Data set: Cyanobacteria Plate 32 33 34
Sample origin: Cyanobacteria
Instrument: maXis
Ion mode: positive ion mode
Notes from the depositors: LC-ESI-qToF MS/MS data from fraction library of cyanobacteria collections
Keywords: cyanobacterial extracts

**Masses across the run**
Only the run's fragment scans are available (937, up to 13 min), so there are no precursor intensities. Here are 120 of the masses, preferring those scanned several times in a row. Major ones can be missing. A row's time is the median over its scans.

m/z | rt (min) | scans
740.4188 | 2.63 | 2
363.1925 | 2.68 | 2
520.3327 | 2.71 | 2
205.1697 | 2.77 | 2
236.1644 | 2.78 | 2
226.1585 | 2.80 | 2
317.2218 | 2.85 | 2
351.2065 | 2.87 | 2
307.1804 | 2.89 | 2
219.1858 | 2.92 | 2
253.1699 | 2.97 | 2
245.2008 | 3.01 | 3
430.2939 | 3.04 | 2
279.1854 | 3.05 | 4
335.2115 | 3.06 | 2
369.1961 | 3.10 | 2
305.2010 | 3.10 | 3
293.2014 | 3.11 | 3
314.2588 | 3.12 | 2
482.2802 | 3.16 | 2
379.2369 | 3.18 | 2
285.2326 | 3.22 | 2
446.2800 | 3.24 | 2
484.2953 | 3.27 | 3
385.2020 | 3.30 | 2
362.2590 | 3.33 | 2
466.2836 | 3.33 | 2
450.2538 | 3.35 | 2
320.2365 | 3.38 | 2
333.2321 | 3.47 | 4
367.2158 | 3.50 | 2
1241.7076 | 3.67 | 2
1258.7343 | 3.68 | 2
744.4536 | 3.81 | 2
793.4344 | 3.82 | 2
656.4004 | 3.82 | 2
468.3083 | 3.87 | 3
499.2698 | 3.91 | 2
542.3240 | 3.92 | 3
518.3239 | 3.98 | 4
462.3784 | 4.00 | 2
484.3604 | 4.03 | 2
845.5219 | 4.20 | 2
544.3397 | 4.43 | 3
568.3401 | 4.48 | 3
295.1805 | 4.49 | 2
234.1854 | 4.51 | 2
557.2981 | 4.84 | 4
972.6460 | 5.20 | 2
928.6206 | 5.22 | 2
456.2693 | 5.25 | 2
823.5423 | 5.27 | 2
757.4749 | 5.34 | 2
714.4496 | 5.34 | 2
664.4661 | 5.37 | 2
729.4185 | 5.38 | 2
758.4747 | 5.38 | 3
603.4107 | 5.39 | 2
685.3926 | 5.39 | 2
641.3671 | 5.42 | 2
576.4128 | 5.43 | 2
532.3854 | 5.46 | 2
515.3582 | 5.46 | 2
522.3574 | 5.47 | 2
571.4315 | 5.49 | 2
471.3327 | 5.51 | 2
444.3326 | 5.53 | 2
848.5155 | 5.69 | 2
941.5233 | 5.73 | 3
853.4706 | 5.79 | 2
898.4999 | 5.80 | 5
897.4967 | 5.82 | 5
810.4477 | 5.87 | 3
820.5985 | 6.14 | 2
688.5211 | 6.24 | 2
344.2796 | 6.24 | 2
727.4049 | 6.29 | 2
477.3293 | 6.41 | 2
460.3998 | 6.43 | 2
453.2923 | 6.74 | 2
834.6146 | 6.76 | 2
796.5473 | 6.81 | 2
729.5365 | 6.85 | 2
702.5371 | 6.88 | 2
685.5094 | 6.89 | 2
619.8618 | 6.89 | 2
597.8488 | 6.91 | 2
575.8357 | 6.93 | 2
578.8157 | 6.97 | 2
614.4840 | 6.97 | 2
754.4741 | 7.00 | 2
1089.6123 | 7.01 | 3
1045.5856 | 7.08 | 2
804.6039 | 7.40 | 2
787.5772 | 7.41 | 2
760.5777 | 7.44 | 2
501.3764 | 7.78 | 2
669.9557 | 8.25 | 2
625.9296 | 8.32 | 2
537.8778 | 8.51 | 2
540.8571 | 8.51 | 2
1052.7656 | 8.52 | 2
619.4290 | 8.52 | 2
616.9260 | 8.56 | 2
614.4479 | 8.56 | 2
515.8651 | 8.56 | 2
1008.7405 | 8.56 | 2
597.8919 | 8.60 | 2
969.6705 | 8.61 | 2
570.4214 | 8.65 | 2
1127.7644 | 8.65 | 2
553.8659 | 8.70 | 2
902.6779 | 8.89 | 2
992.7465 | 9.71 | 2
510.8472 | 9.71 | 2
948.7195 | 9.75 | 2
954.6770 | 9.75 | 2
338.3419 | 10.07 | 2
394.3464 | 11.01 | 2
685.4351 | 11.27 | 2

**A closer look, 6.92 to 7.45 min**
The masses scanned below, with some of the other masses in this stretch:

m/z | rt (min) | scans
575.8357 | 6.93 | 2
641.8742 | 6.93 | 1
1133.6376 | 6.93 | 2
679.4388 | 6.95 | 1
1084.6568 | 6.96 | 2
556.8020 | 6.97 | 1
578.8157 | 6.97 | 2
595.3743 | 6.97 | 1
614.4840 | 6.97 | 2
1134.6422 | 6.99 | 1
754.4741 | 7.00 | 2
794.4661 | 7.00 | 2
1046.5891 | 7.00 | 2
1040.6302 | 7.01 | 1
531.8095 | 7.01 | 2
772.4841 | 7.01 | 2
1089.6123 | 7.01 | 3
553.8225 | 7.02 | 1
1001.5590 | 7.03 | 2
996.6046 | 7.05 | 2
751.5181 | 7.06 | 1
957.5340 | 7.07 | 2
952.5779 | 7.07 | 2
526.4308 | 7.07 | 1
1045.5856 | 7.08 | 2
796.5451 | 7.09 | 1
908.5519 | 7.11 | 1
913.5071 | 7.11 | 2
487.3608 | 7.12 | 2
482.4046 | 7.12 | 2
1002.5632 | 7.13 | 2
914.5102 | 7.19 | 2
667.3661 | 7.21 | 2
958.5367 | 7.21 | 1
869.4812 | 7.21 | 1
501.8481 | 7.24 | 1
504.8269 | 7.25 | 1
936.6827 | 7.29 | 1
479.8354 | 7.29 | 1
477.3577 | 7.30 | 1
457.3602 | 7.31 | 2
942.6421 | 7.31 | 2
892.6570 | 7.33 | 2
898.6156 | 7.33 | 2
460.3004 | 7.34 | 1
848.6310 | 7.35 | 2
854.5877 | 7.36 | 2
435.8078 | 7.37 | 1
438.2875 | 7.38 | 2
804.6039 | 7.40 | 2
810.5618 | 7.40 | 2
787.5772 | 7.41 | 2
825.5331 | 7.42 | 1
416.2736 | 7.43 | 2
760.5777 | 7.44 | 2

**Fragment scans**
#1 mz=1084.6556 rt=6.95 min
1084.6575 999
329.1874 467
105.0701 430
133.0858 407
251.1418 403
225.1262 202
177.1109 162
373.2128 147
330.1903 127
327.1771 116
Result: Fragments with one fitting formula: 105.0701 C8H9+.

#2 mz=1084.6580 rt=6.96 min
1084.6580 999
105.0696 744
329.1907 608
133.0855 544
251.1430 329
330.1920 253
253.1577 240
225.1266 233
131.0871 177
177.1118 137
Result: Fragments with one fitting formula: 105.0696 C8H9+.

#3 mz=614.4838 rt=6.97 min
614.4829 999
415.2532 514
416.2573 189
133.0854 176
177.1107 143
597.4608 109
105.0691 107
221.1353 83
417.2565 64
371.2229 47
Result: C31H68NO10+; most likely C31H64O10 as [M+NH4]+. No structure assigned. A better scan would help confirm this.
Peak formulas, by exact mass: 105.0691: C8H9+ | 133.0854: C6H13O3+ | 415.2532: C18H39O10+ (C13H29N lost) | 597.4608: C31H65O10+ (NH3 lost) | 614.4829: C31H68NO10+ precursor

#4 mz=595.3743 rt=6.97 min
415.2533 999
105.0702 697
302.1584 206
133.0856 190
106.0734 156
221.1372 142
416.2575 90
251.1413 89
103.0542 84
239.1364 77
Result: Fragments with one fitting formula: 105.0702 C8H9+, 103.0542 C8H7+.

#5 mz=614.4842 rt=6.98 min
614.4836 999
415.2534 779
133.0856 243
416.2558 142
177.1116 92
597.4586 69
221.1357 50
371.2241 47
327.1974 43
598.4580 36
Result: C31H68NO10+; most likely C31H64O10 as [M+NH4]+. No structure assigned. A better scan would help confirm this.
Peak formulas, by exact mass: 133.0856: C6H13O3+ | 415.2534: C18H39O10+ (C13H29N lost) | 597.4586: C31H65O10+ (NH3 lost) | 614.4836: C31H68NO10+ precursor

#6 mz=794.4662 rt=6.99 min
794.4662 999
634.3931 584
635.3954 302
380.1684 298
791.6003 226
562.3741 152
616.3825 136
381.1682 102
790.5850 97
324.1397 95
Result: Tentative composition C40H69NNaO13+. A better scan would help confirm this.
Peak formulas, by exact mass: 616.3825: C33H55NNaO8+ (C7H14O5 lost) | 794.4662: C40H69NNaO13+ precursor

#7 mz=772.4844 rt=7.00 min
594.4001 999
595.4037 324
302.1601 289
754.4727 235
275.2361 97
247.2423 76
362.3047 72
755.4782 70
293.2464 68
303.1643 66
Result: Tentative composition C40H70NO13+. Another ion of the same compound would help confirm this.
Peak formulas, by exact mass: 247.2423: C18H31+ | 275.2361: C19H31O+ | 293.2464: C19H33O2+ | 302.1601: C14H24NO6+ | 362.3047: C23H40NO2+ | 594.4001: C33H56NO8+ (C7H14O5 lost) | 754.4727: C40H68NO12+ (H2O lost)

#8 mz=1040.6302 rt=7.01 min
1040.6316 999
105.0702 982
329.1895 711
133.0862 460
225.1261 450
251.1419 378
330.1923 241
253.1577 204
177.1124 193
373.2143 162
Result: Fragments with one fitting formula: 105.0702 C8H9+.

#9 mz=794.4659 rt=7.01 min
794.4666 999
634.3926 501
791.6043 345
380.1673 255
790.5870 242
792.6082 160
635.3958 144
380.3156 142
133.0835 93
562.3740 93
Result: Tentative composition C40H69NNaO13+. A better scan would help confirm this.
Peak formulas, by exact mass: 380.1673: C17H27NNaO7+ | 794.4666: C40H69NNaO13+ precursor

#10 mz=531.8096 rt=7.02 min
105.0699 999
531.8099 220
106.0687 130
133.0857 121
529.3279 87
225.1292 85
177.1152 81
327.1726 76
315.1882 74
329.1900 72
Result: Fragments with one fitting formula: 105.0699 C8H9+.

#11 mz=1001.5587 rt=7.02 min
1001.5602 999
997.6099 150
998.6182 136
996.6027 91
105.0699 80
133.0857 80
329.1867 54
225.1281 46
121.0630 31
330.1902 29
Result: Fragments with one fitting formula: 105.0699 C8H9+.

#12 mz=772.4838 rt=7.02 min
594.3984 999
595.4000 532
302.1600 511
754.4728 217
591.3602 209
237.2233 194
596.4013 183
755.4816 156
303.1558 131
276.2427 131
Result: Tentative composition C40H70NO13+. Another ion of the same compound would help confirm this.
Peak formulas, by exact mass: 276.2427: C19H32O+• | 302.1600: C14H24NO6+ | 591.3602: C29H53NO11+• | 594.3984: C33H56NO8+ (C7H14O5 lost) | 595.4000: C37H55O6+ | 754.4728: C40H68NO12+ (H2O lost) | 755.4816: C40H69NO12+•

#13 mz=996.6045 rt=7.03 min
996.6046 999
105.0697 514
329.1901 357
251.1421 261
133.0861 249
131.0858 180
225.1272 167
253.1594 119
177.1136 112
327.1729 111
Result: Fragments with one fitting formula: 131.0858 C10H11+, 105.0697 C8H9+.

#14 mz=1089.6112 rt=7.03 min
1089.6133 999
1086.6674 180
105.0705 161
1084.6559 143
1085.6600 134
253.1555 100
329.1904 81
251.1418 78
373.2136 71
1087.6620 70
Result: Fragments with one fitting formula: 105.0705 C8H9+.

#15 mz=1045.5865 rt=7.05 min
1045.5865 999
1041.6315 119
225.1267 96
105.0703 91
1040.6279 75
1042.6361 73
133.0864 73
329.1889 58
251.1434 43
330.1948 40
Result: Fragments with one fitting formula: 133.0864 C6H13O3+, 105.0703 C8H9+.

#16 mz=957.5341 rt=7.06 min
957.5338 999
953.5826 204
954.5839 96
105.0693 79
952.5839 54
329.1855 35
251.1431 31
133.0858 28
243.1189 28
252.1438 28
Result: Fragments with one fitting formula: 105.0693 C8H9+.

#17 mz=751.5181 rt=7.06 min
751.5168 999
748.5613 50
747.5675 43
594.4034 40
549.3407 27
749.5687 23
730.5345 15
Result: Tentative composition C37H76NaO13+. Another ion of the same compound would help confirm this.

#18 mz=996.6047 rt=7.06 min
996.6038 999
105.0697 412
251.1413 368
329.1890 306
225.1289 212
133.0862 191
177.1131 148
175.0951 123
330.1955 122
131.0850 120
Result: Fragments with one fitting formula: 131.0850 C10H11+, 105.0697 C8H9+.

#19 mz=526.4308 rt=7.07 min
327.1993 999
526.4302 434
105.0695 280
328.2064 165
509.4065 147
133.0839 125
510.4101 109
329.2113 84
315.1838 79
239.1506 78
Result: C27H60NO8+; most likely C27H56O8 as [M+NH4]+. No structure assigned. Likely class: Organooxygen compounds. A better scan would help confirm this.
Structure candidates for C27H56O8 [M+NH4]+, most likely first: 0.15 CCCCCCCCCCCCCOCCOCCOCCOCCOCCOCCOCCO | 0.08 CCCCCCCCCCCC(C)OCCOCCOCCOCCOCCOCCOCCO (in silico) | 0.77 something else
Peak formulas, by exact mass: 105.0695: C8H9+ | 327.1993: C14H31O8+ (C13H29N lost) | 509.4065: C27H57O8+ (NH3 lost) | 526.4302: C27H60NO8+ precursor

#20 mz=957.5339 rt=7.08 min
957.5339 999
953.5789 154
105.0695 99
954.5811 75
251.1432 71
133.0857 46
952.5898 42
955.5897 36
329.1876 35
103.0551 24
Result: Fragments with one fitting formula: 105.0695 C8H9+, 103.0551 C8H7+.

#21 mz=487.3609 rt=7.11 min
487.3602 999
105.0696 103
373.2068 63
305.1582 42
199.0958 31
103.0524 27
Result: C25H52NaO7+; most likely C25H52O7 as [M+Na]+. No structure assigned. Another ion of the same compound would help confirm this.
Peak formulas, by exact mass: 105.0696: C8H9+ | 199.0958: C10H15O4+ | 305.1582: C12H26NaO7+ (C13H26 lost) | 487.3602: C25H52NaO7+ precursor

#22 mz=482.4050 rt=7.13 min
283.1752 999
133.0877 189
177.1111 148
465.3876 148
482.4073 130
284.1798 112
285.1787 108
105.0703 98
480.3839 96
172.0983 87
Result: Appears at about the same time as scan 21, and the two masses fit one molecule, C25H52O7, as [M+Na]+ there and [M+NH4]+ here. That would make the ion C25H56NO7+.
Peak formulas, by exact mass: 105.0703: C8H9+ | 283.1752: C12H27O7+ (C13H29N lost) | 482.4073: C25H56NO7+ precursor

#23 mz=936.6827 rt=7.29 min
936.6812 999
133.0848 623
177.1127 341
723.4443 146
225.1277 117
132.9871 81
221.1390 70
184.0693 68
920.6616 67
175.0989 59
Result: Tentative composition C46H98NO17+.
Structure candidates for C46H94O17 [M+NH4]+, most likely first: 0.45 CCCCCCCCCCCCCCOCCOCCOCCOCCOCCOCCOCCOCCOCCOCCOCCOCCOCCOCCOCCOCCO | 0.55 something else
Peak formulas, by exact mass: 133.0848: C6H13O3+ | 221.1390: C10H21O5+ | 225.1277: C16H17O+ | 936.6812: C46H98NO17+ precursor

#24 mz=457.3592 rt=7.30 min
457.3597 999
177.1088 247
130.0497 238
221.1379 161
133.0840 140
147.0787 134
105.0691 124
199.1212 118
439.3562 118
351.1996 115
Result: Fragments with one fitting formula: 130.0497 C5H8NO3+.

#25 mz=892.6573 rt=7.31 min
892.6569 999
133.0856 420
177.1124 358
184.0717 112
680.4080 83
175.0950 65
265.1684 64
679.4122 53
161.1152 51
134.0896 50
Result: C44H94NO16+; most likely C44H90O16 as [M+NH4]+. No structure assigned. Likely class: Organooxygen compounds.
Structure candidates for C44H90O16 [M+NH4]+, most likely first: 0.13 CCCCCCCCCCCCCCOCCOCCOCCOCCOCCOCCOCCOCCOCCOCCOCCOCCOCCOCCOCCO | 0.87 something else
Peak formulas, by exact mass: 133.0856: C6H13O3+ | 265.1684: C15H23NO3+• | 679.4122: C30H63O16+ | 680.4080: C29H62NO16+ | 892.6569: C44H94NO16+ precursor

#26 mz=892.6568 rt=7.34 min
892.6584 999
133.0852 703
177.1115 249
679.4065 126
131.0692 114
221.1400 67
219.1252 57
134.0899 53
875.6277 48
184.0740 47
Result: Tentative composition C44H94NO16+.
Structure candidates for C44H90O16 [M+NH4]+, most likely first: 0.26 CCCCCCCCCCCCCCOCCOCCOCCOCCOCCOCCOCCOCCOCCOCCOCCOCCOCCOCCOCCO | 0.74 something else
Peak formulas, by exact mass: 131.0692: C6H11O3+ | 133.0852: C6H13O3+ | 679.4065: C30H63O16+ | 875.6277: C44H91O16+ (NH3 lost) | 892.6584: C44H94NO16+ precursor

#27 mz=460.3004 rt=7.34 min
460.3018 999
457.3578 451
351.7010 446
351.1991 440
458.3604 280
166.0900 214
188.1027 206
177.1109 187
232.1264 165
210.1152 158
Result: Unassigned.

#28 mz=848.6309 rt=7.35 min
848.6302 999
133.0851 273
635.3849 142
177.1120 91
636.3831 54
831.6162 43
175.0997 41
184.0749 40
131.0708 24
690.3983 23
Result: Tentative composition C42H90NO15+.
Structure candidates for C42H86O15 [M+NH4]+, most likely first: 0.26 CCCCCCCCCCCCCCOCCOCCOCCOCCOCCOCCOCCOCCOCCOCCOCCOCCOCCOCCO | 0.74 something else
Peak formulas, by exact mass: 131.0708: C6H11O3+ | 133.0851: C6H13O3+ | 175.0997: C11H13NO+• | 184.0749: C12H10NO+ | 635.3849: C28H59O15+ | 636.3831: C27H58NO15+ | 848.6302: C42H90NO15+ precursor

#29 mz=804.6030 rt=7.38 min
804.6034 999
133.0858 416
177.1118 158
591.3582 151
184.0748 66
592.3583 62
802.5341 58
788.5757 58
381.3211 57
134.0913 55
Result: C40H86NO14+; most likely C40H82O14 as [M+NH4]+. No structure assigned.
Structure candidates for C40H82O14 [M+NH4]+, most likely first: 0.46 CCCCCCCCCCCCCCOCCOCCOCCOCCOCCOCCOCCOCCOCCOCCOCCOCCOCCO | 0.54 something else
Peak formulas, by exact mass: 133.0858: C6H13O3+ | 184.0748: C12H10NO+ | 591.3582: C26H55O14+ | 788.5757: C39H82NO14+ (CH4 lost) | 804.6034: C40H86NO14+ precursor

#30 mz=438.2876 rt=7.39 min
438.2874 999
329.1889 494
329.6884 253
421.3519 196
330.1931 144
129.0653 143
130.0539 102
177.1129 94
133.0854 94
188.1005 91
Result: Fragments with one fitting formula: 129.0653 C5H9N2O2+.

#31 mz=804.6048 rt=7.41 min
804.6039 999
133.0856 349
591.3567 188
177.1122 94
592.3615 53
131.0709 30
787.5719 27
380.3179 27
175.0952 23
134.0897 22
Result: C40H86NO14+; most likely C40H82O14 as [M+NH4]+. No structure assigned.
Structure candidates for C40H82O14 [M+NH4]+, most likely first: 0.46 CCCCCCCCCCCCCCOCCOCCOCCOCCOCCOCCOCCOCCOCCOCCOCCOCCOCCO | 0.54 something else
Peak formulas, by exact mass: 131.0709: C6H11O3+ | 133.0856: C6H13O3+ | 175.0952: C8H15O4+ | 380.3179: C23H42NO3+ | 591.3567: C26H55O14+ | 787.5719: C40H83O14+ (NH3 lost) | 804.6039: C40H86NO14+ precursor

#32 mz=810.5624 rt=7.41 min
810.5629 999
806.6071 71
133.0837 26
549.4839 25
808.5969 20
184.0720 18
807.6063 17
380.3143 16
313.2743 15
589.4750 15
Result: Tentative composition C45H81NO9P+.

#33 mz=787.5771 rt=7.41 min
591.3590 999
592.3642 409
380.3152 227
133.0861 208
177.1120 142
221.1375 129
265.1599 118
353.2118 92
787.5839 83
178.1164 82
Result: Comes out with scan 29, and together they fit one molecule, C40H82O14, as [M+NH4]+ there and [M+H]+ here. That would make the ion C40H83O14+.
Peak formulas, by exact mass: 133.0861: C6H13O3+ | 221.1375: C10H21O5+ | 265.1599: C19H21O+ | 353.2118: C23H29O3+ | 591.3590: C26H55O14+ (C14H28 lost) | 787.5839: C40H83O14+ precursor

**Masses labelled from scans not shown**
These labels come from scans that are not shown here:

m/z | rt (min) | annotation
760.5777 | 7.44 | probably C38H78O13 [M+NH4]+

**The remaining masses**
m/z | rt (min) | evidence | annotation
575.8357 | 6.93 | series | probably a PEG-type polymer or detergent, one of a series 44.026 Da apart in neutral mass
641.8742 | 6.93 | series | probably a PEG-type polymer or detergent, one of a series 44.026 Da apart in neutral mass
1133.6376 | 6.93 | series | probably a PEG-type polymer or detergent, one of a series 44.026 Da apart in neutral mass
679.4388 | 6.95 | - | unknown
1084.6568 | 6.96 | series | probably a PEG-type polymer or detergent, one of a series 44.026 Da apart in neutral mass
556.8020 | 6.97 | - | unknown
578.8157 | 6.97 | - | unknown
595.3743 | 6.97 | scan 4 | unknown
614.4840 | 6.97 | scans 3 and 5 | probably C31H64O10 [M+NH4]+
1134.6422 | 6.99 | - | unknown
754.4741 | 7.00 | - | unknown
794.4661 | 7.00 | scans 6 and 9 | tentatively C40H69NNaO13+
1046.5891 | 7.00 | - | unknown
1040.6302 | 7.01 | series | probably a PEG-type polymer or detergent, one of a series 44.026 Da apart in neutral mass
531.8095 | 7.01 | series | probably a PEG-type polymer or detergent, one of a series 44.026 Da apart in neutral mass
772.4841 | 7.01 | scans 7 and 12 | tentatively C40H70NO13+
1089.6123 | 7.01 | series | probably a PEG-type polymer or detergent, one of a series 44.026 Da apart in neutral mass
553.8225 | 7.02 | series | probably a PEG-type polymer or detergent, one of a series 44.026 Da apart in neutral mass
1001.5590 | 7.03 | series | probably a PEG-type polymer or detergent, one of a series 44.026 Da apart in neutral mass
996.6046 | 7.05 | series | probably a PEG-type polymer or detergent, one of a series 44.026 Da apart in neutral mass
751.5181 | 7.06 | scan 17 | tentatively C37H76NaO13+
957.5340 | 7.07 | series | probably a PEG-type polymer or detergent, one of a series 44.026 Da apart in neutral mass
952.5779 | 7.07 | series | probably a PEG-type polymer or detergent, one of a series 44.026 Da apart in neutral mass
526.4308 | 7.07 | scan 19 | probably C27H56O8 [M+NH4]+
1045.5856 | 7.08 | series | probably a PEG-type polymer or detergent, one of a series 44.026 Da apart in neutral mass
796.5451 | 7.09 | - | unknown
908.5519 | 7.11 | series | probably a PEG-type polymer or detergent, one of a series 44.026 Da apart in neutral mass
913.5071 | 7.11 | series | probably a PEG-type polymer or detergent, one of a series 44.026 Da apart in neutral mass
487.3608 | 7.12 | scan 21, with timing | probably [M+Na]+ of the molecule that gives 482.4046 (C25H52O7)
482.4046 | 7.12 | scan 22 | probably C25H52O7 [M+NH4]+
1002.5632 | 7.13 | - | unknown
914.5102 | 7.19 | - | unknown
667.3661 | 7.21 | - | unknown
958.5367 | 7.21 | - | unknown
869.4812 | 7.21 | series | probably a PEG-type polymer or detergent, one of a series 44.026 Da apart in neutral mass
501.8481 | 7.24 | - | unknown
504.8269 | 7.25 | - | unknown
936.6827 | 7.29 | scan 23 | tentatively C46H98NO17+
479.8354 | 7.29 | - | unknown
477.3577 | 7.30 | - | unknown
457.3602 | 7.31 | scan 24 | unknown
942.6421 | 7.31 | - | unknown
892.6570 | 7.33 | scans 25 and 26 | probably C44H90O16 [M+NH4]+
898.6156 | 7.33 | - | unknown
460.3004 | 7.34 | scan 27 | unknown
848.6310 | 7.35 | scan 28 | tentatively C42H90NO15+
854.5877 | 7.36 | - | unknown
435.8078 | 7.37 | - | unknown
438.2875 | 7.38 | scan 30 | unknown
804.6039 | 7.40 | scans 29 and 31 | probably C40H82O14 [M+NH4]+
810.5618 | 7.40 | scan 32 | tentatively C45H81NO9P+
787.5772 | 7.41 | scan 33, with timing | probably [M+H]+ of the molecule that gives 804.6039 (C40H82O14)
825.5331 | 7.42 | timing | probably [M+K]+ of the molecule that gives 804.6039 (C40H82O14)
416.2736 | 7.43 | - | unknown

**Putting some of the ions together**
- At 7.12 min, 2 masses probably come from one molecule, C25H52O7: 482.4046 [M+NH4]+ and 487.3608 [M+Na]+.
- At 7.40 min, 3 masses probably come from one molecule, C40H82O14: 804.6039 [M+NH4]+, 787.5772 [M+H]+ and 825.5331 [M+K]+.